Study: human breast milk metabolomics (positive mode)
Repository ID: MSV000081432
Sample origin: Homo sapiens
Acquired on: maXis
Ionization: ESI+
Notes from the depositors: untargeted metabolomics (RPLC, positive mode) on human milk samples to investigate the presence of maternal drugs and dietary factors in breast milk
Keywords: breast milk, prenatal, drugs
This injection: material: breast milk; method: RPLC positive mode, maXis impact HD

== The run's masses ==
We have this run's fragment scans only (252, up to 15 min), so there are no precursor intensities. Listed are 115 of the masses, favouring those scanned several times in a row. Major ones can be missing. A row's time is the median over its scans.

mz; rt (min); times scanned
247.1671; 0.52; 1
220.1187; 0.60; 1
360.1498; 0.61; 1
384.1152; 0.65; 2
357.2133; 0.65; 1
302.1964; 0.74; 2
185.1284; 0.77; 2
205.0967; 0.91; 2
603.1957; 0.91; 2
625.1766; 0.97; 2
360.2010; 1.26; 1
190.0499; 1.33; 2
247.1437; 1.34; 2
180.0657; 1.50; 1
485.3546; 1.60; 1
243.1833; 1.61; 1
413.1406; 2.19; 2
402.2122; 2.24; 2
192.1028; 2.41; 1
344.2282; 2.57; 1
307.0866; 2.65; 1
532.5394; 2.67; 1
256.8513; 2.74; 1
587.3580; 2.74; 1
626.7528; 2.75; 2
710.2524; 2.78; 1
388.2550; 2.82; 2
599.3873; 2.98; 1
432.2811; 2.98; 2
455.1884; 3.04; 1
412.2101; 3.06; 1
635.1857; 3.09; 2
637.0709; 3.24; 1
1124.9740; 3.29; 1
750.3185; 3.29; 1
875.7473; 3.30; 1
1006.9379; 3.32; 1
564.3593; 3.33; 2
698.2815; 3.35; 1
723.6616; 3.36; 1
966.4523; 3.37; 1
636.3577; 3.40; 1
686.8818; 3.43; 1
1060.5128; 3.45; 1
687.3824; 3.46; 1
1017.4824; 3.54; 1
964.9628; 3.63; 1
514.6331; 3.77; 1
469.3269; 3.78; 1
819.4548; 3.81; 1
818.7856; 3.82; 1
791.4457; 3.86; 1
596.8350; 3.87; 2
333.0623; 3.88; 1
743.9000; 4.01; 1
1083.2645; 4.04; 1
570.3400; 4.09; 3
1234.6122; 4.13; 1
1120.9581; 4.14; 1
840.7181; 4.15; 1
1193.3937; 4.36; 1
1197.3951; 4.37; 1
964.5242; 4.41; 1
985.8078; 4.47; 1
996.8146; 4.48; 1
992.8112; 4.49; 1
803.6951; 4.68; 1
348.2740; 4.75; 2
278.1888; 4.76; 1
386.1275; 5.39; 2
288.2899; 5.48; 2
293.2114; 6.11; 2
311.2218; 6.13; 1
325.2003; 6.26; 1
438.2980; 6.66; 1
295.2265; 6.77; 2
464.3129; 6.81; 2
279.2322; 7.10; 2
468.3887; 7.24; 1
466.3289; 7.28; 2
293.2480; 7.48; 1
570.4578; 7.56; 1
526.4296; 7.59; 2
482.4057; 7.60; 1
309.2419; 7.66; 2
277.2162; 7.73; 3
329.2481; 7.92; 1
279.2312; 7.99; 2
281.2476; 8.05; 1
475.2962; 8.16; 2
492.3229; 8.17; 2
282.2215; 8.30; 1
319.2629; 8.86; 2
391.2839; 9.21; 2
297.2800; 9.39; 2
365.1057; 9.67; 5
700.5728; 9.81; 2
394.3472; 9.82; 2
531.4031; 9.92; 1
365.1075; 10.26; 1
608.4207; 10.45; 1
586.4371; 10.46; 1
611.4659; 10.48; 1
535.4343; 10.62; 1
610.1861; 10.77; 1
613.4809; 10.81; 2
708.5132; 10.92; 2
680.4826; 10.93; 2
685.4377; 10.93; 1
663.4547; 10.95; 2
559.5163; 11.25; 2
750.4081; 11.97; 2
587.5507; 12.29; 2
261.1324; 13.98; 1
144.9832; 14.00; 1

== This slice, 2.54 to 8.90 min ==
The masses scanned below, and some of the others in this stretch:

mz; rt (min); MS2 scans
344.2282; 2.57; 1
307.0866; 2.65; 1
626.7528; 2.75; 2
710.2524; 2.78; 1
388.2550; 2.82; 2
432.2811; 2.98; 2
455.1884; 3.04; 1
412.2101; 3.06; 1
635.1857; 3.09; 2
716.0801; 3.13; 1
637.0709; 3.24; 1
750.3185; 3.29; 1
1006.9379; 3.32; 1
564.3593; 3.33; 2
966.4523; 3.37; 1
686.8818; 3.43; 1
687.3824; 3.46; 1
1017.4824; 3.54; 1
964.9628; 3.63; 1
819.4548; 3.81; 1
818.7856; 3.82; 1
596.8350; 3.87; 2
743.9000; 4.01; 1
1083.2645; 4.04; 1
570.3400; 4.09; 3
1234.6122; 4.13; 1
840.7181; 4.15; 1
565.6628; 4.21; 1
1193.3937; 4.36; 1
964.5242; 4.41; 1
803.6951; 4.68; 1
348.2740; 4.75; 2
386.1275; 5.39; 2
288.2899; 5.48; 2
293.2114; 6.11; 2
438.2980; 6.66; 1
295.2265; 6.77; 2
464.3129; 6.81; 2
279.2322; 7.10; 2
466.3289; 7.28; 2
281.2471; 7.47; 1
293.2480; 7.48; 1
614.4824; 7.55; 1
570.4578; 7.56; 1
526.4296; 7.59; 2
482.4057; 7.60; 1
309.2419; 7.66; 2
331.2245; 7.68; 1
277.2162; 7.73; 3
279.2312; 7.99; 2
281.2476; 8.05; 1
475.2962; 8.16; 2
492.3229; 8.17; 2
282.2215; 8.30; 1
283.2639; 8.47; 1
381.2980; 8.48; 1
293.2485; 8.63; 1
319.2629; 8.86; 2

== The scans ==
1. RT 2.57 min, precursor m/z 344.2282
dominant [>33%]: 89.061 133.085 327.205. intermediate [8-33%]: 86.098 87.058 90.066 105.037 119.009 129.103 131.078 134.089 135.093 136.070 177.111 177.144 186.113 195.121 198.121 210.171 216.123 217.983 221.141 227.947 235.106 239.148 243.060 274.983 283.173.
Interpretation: Tentatively heptaethylene glycol, OCCOCCOCCOCCOCCOCCOCCO (C14H30O8, [M+NH4]+).

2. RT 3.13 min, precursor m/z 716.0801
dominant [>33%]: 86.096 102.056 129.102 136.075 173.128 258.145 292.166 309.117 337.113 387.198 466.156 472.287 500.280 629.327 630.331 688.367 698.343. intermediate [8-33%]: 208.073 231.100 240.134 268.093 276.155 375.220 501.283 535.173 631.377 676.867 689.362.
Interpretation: By mass alone: 102.056 C4H8NO2+, 86.096 C5H12N+. Commonly read as 86.096 (leucine or isoleucine immonium), though other structures fit.

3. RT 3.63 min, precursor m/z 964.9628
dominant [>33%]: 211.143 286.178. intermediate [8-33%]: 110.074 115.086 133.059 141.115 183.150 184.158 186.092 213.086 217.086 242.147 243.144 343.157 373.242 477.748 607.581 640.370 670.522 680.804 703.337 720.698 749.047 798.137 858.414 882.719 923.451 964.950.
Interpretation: By mass alone: 115.086 C5H11N2O+.

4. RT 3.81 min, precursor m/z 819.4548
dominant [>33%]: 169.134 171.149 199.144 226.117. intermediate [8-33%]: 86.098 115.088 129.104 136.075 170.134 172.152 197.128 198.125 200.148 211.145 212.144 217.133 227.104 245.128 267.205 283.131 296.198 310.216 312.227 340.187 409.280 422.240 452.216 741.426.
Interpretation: By mass alone: 115.088 C5H11N2O+.

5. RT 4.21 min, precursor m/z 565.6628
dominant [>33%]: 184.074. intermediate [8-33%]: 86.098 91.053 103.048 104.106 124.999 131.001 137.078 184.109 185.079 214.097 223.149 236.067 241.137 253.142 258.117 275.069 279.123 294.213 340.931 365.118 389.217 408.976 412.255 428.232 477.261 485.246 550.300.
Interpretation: By mass alone: 104.106 C5H14NO+, 86.098 C5H12N+. Commonly read as 104.106 (choline), though other structures fit.

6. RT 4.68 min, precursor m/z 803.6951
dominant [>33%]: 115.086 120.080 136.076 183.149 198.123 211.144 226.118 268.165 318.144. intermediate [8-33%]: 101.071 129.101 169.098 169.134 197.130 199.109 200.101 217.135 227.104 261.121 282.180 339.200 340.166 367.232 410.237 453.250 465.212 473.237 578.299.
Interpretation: By mass alone: 115.086 C5H11N2O+, 101.071 C4H9N2O+.

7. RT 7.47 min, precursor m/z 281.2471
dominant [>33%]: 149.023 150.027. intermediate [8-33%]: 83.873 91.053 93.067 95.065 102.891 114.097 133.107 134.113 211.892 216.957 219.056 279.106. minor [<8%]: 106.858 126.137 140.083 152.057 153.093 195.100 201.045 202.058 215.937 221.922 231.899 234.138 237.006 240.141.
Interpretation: Tentative composition C18H33O2+. A better scan would help confirm this. Some main peaks are unassigned, so the spectrum may be mixed.

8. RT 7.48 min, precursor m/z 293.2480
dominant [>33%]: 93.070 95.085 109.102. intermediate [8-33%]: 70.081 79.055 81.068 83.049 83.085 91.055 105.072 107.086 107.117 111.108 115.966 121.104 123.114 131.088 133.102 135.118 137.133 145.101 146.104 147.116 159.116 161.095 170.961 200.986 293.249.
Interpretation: C19H33O2+; most likely C19H32O2 as [M+H]+. No structure assigned.
Peak assignments:
m/z 293.249 C19H33O2+ precursor
m/z 161.095 C11H13O+
m/z 159.116 C12H15+
m/z 147.116 C11H15+
m/z 145.101 C11H13+
m/z 137.133 C10H17+
m/z 135.118 C10H15+
m/z 133.102 C10H13+
m/z 109.102 C8H13+
m/z 107.086 C8H11+
m/z 95.085 C7H11+
m/z 93.070 C7H9+
m/z 91.055 C7H7+
m/z 83.085 C6H11+
m/z 83.049 C5H7O+
m/z 79.055 C6H7+

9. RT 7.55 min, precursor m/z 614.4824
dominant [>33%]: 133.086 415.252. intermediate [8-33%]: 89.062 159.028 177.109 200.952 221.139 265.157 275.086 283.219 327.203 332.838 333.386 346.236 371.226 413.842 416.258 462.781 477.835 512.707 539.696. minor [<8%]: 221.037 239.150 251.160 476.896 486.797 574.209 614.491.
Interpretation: C31H68NO10+; most likely C31H64O10 as [M+NH4]+. No structure assigned. A better scan would help confirm this.
Peak assignments:
m/z 614.491 C31H68NO10+ precursor
m/z 415.252 C18H39O10+
m/z 371.226 C16H35O9+
m/z 327.203 C14H31O8+
m/z 265.157 C19H21O+
m/z 239.150 C10H23O6+
m/z 221.139 C10H21O5+
m/z 159.028 C6H7O5+
m/z 133.086 C6H13O3+
Chance of each structure for C31H64O10 [M+NH4]+:
CCCCCCCCCCCCCOCCOCCOCCOCCOCCOCCOCCOCCOCCO 22%
CC(C)CCCCCCCCCCOCCOCCOCCOCCOCCOCCOCCOCCOCCO 4%
CCCCCCCOCCOCCOCCOCCOCCOCCOCCOCCOCCOCCCCCC 3%
not listed 71%

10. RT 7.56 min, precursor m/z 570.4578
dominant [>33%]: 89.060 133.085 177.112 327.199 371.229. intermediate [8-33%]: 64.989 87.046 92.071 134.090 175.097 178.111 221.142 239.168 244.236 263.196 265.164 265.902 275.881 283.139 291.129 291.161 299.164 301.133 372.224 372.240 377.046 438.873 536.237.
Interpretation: C29H64NO9+; most likely C29H60O9 as [M+NH4]+. No structure assigned. A better scan would help confirm this.
Peak assignments:
m/z 372.224 C15H34NO9+
m/z 371.229 C16H35O9+
m/z 327.199 C14H31O8+
m/z 283.139 C11H23O8+
m/z 265.164 C12H25O6+
m/z 177.112 C8H17O4+
m/z 175.097 C8H15O4+
m/z 133.085 C6H13O3+
m/z 89.060 C4H9O2+
Chance of each structure for C29H60O9 [M+NH4]+:
CCCCCCCCCCCC(C)OCCOCCOCCOCCOCCOCCOCCOCCO 22%
CCCCCCCCCCCCCOCCOCCOCCOCCOCCOCCOCCOCCO 15%
not listed 63%

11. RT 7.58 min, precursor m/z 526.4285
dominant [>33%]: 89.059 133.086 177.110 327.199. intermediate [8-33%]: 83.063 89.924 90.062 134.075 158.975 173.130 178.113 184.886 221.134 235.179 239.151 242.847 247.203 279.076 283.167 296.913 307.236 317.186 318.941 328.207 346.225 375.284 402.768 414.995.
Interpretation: Composition C27H60NO8+; not identified further. A better scan would help confirm this.
Peak assignments:
m/z 327.199 C14H31O8+

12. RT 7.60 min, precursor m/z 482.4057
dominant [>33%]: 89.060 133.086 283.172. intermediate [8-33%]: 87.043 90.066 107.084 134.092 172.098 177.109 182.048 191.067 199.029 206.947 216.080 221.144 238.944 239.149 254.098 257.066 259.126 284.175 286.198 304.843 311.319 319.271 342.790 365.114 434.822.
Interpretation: Tentative composition C25H56NO7+. This spectrum alone may not be enough to confirm it. Some main peaks are unassigned, so the spectrum may be mixed.

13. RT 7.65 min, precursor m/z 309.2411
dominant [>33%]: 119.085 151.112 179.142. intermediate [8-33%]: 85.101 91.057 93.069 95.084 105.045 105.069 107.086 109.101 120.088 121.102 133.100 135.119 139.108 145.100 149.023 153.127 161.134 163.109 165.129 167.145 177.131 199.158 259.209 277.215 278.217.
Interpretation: Composition C19H33O3+; not identified further. A better scan would help confirm this.
Peak assignments:
m/z 277.215 C18H29O2+ (CH4O lost)
m/z 179.142 C12H19O+
m/z 165.129 C11H17O+
m/z 161.134 C12H17+
m/z 153.127 C10H17O+
m/z 151.112 C10H15O+
m/z 145.100 C11H13+
m/z 133.100 C10H13+
m/z 121.102 C9H13+
m/z 119.085 C9H11+
m/z 109.101 C8H13+
m/z 107.086 C8H11+
m/z 105.069 C8H9+
m/z 93.069 C7H9+
m/z 85.101 C6H13+

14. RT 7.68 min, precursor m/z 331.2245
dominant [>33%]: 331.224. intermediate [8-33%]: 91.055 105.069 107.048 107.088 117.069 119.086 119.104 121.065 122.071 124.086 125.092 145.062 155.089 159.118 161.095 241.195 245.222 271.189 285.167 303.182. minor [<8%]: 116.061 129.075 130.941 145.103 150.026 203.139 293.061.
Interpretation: Composition C19H32NaO3+; not identified further. This ion alone may not settle the call.

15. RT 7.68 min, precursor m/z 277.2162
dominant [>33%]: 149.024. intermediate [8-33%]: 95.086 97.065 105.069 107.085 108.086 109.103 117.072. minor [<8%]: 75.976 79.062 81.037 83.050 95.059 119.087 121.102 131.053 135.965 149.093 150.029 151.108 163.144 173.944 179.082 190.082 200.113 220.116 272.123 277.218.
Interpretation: Tentative composition C18H29O2+. A better scan would help confirm this. Some main peaks are unassigned, so the spectrum may be mixed.

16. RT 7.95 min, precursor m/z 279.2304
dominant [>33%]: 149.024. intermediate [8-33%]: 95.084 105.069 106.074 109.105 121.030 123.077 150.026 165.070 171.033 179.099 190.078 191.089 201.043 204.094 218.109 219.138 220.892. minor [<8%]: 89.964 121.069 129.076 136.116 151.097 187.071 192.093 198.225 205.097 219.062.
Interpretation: Composition C18H31O2+; not identified further. A better scan would help confirm this. Some main peaks are unassigned, so the spectrum may be mixed.

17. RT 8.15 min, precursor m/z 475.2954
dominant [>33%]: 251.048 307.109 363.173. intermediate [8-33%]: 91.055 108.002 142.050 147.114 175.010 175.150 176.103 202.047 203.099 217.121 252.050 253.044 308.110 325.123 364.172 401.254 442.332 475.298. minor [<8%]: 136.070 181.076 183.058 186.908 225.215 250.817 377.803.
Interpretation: C28H44O4P+; most likely C28H43O4P as [M+H]+. No structure assigned. Likely class: Organic phosphoric acids and derivatives. A better scan would help confirm this.
Peak assignments:
m/z 475.298 C28H44O4P+ precursor
m/z 363.173 C20H28O4P+
m/z 307.109 C16H20O4P+
m/z 175.150 C13H19+
m/z 91.055 C7H7+
Chance of each structure for C28H43O4P [M+H]+:
bis(2,4-ditert-butylphenyl) hydrogen phosphate, CC(C)(C)c1ccc(OP(=O)(O)Oc2ccc(C(C)(C)C)cc2C(C)(C)C)c(C(C)(C)C)c1 47%
not listed 53%

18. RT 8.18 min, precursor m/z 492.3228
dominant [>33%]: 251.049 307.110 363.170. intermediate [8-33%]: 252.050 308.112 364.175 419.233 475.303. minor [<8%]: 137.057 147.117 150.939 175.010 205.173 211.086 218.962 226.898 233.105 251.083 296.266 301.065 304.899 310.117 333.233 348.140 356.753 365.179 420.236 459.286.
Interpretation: Elutes with scan 17, and the two masses fit one molecule, C28H43O4P, as [M+H]+ there and [M+NH4]+ here. Tentatively bis(2,4-ditert-butylphenyl) hydrogen phosphate, CC(C)(C)c1ccc(OP(=O)(O)Oc2ccc(C(C)(C)C)cc2C(C)(C)C)c(C(C)(C)C)c1 (C28H43O4P, [M+NH4]+).
Peak assignments:
m/z 475.303 C28H44O4P+ (NH3 lost)
m/z 419.233 C24H36O4P+ (C4H11N lost)
m/z 363.170 C20H28O4P+
m/z 307.110 C16H20O4P+
m/z 251.083 C13H16O3P+
m/z 147.117 C11H15+
Chance of each structure for C28H43O4P [M+NH4]+:
bis(2,4-ditert-butylphenyl) hydrogen phosphate, CC(C)(C)c1ccc(OP(=O)(O)Oc2ccc(C(C)(C)C)cc2C(C)(C)C)c(C(C)(C)C)c1 60%
bis(2,6-ditert-butylphenyl) hydrogen phosphate, CC(C)(C)c1cccc(C(C)(C)C)c1OP(=O)(O)Oc1c(C(C)(C)C)cccc1C(C)(C)C 4%
bis(3,5-ditert-butylphenyl) hydrogen phosphate, CC(C)(C)c1cc(OP(=O)(O)Oc2cc(C(C)(C)C)cc(C(C)(C)C)c2)cc(C(C)(C)C)c1 3%
not listed 33%

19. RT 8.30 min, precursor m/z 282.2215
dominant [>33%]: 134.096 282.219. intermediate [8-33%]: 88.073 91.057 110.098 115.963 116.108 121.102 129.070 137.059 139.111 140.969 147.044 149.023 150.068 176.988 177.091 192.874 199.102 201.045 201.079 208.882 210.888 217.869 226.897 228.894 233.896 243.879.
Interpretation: Tentative composition C20H28N+. A better scan would help confirm this.

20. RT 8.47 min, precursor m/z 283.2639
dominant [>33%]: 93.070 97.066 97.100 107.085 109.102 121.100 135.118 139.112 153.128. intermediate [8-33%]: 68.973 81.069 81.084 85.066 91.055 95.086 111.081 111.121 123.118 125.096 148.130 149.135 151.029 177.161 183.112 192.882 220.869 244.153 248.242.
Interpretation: C18H35O2+; most likely C18H34O2 as [M+H]+. No structure assigned.
Peak assignments:
m/z 153.128 C10H17O+
m/z 139.112 C9H15O+
m/z 135.118 C10H15+
m/z 125.096 C8H13O+
m/z 123.118 C9H15+
m/z 121.100 C9H13+
m/z 111.081 C7H11O+
m/z 109.102 C8H13+
m/z 107.085 C8H11+
m/z 97.100 C7H13+
m/z 97.066 C6H9O+
m/z 95.086 C7H11+
m/z 93.070 C7H9+
m/z 91.055 C7H7+
m/z 85.066 C5H9O+
m/z 81.069 C6H9+

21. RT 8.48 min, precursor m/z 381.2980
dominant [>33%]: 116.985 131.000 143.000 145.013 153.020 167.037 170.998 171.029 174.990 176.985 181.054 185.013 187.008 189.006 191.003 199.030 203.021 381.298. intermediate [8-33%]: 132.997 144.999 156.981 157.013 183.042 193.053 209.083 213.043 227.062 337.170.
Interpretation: Composition C21H42NaO4+; not identified further. This ion alone may not settle the call. Some main peaks are unassigned, so the spectrum may be mixed.

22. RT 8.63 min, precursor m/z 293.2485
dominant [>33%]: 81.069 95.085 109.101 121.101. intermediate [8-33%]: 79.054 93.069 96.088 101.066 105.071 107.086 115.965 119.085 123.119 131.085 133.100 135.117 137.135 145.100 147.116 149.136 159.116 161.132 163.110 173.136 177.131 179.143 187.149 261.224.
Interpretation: C19H33O2+; most likely C19H32O2 as [M+H]+. No structure assigned.
Peak assignments:
m/z 261.224 C18H29O+ (CH4O lost)
m/z 179.143 C12H19O+
m/z 161.132 C12H17+
m/z 159.116 C12H15+
m/z 147.116 C11H15+
m/z 145.100 C11H13+
m/z 135.117 C10H15+
m/z 133.100 C10H13+
m/z 131.085 C10H11+
m/z 121.101 C9H13+
m/z 119.085 C9H11+
m/z 109.101 C8H13+
m/z 107.086 C8H11+
m/z 105.071 C8H9+
m/z 95.085 C7H11+
m/z 93.069 C7H9+
m/z 81.069 C6H9+
m/z 79.054 C6H7+

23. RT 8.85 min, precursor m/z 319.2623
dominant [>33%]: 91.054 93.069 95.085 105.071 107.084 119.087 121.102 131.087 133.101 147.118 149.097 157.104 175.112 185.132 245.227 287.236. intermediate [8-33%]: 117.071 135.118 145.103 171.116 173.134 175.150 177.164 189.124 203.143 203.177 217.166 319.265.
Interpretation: Level 3: C21H34O2 | [M+H]+ | FA 20:4 methyl ester or isomer. The chain is known only by its carbons and double bonds.
Peak assignments:
m/z 319.265 C21H35O2+ precursor
m/z 287.236 C20H31O+ (CH4O lost)
m/z 245.227 C18H29+ (C3H6O2 lost)
m/z 203.143 C14H19O+
m/z 177.164 C13H21+
m/z 175.150 C13H19+
m/z 175.112 C12H15O+
m/z 171.116 C13H15+
m/z 149.097 C10H13O+
m/z 147.118 C11H15+
m/z 135.118 C10H15+
m/z 133.101 C10H13+
m/z 131.087 C10H11+
m/z 121.102 C9H13+
m/z 119.087 C9H11+
m/z 105.071 C8H9+
m/z 95.085 C7H11+
m/z 93.069 C7H9+

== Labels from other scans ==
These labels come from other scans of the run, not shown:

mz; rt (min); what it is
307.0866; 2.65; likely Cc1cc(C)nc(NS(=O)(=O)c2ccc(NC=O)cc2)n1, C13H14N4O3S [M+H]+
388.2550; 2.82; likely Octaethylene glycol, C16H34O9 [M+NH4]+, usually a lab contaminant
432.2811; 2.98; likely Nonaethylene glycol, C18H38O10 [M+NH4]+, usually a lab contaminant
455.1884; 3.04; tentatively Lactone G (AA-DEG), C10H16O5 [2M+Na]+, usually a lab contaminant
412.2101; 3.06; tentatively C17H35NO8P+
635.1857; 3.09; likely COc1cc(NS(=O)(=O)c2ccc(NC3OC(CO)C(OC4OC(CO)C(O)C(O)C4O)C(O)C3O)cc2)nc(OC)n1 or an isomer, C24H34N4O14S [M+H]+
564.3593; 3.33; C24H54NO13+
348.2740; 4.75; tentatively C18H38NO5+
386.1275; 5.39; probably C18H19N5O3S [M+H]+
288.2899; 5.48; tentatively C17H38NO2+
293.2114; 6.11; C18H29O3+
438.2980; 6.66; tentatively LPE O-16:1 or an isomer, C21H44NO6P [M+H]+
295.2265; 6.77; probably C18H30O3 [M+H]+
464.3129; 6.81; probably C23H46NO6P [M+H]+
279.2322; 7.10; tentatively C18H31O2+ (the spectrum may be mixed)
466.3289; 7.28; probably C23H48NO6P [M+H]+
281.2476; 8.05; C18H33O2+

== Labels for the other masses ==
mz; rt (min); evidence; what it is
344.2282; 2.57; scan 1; tentatively heptaethylene glycol, C14H30O8 [M+NH4]+, usually a lab contaminant
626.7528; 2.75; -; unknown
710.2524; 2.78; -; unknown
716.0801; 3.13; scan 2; unknown
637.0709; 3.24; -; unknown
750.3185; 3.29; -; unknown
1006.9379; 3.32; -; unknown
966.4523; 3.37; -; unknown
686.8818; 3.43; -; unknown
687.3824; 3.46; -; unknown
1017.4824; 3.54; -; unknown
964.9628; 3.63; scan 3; unknown
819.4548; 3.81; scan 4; unknown
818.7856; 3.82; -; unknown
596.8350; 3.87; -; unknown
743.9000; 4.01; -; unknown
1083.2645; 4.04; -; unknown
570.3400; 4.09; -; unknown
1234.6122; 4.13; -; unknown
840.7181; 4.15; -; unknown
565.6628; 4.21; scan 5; unknown
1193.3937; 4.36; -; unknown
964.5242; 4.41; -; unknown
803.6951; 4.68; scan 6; unknown
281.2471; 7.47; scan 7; tentatively C18H33O2+ (the spectrum may be mixed)
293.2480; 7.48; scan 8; probably C19H32O2 [M+H]+
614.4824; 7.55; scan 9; probably C31H64O10 [M+NH4]+
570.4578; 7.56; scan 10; probably C29H60O9 [M+NH4]+
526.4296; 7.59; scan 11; probably C27H60NO8+
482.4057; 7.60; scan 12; tentatively C25H56NO7+ (the spectrum may be mixed)
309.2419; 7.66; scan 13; probably C19H33O3+
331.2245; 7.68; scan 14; probably C19H32NaO3+
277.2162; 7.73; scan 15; tentatively C18H29O2+ (the spectrum may be mixed)
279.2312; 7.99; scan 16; probably C18H31O2+ (the spectrum may be mixed)
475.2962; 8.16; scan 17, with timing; probably [M+H]+ of the molecule that gives 492.3229 (C28H43O4P), usually a lab contaminant
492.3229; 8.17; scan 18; tentatively bis(2,4-ditert-butylphenyl) hydrogen phosphate, C28H43O4P [M+NH4]+, usually a lab contaminant
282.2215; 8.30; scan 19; tentatively C20H28N+
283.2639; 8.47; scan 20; probably C18H34O2 [M+H]+
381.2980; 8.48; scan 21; probably C21H42NaO4+ (the spectrum may be mixed)
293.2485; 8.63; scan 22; probably C19H32O2 [M+H]+
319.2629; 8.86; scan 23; tentatively FA 20:4 methyl ester or an isomer, C21H34O2 [M+H]+

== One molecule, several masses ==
- At 8.17 min, 2 masses probably come from one molecule, tentatively bis(2,4-ditert-butylphenyl) hydrogen phosphate (C28H43O4P), usually a lab contaminant: 492.3229 [M+NH4]+ and 475.2962 [M+H]+.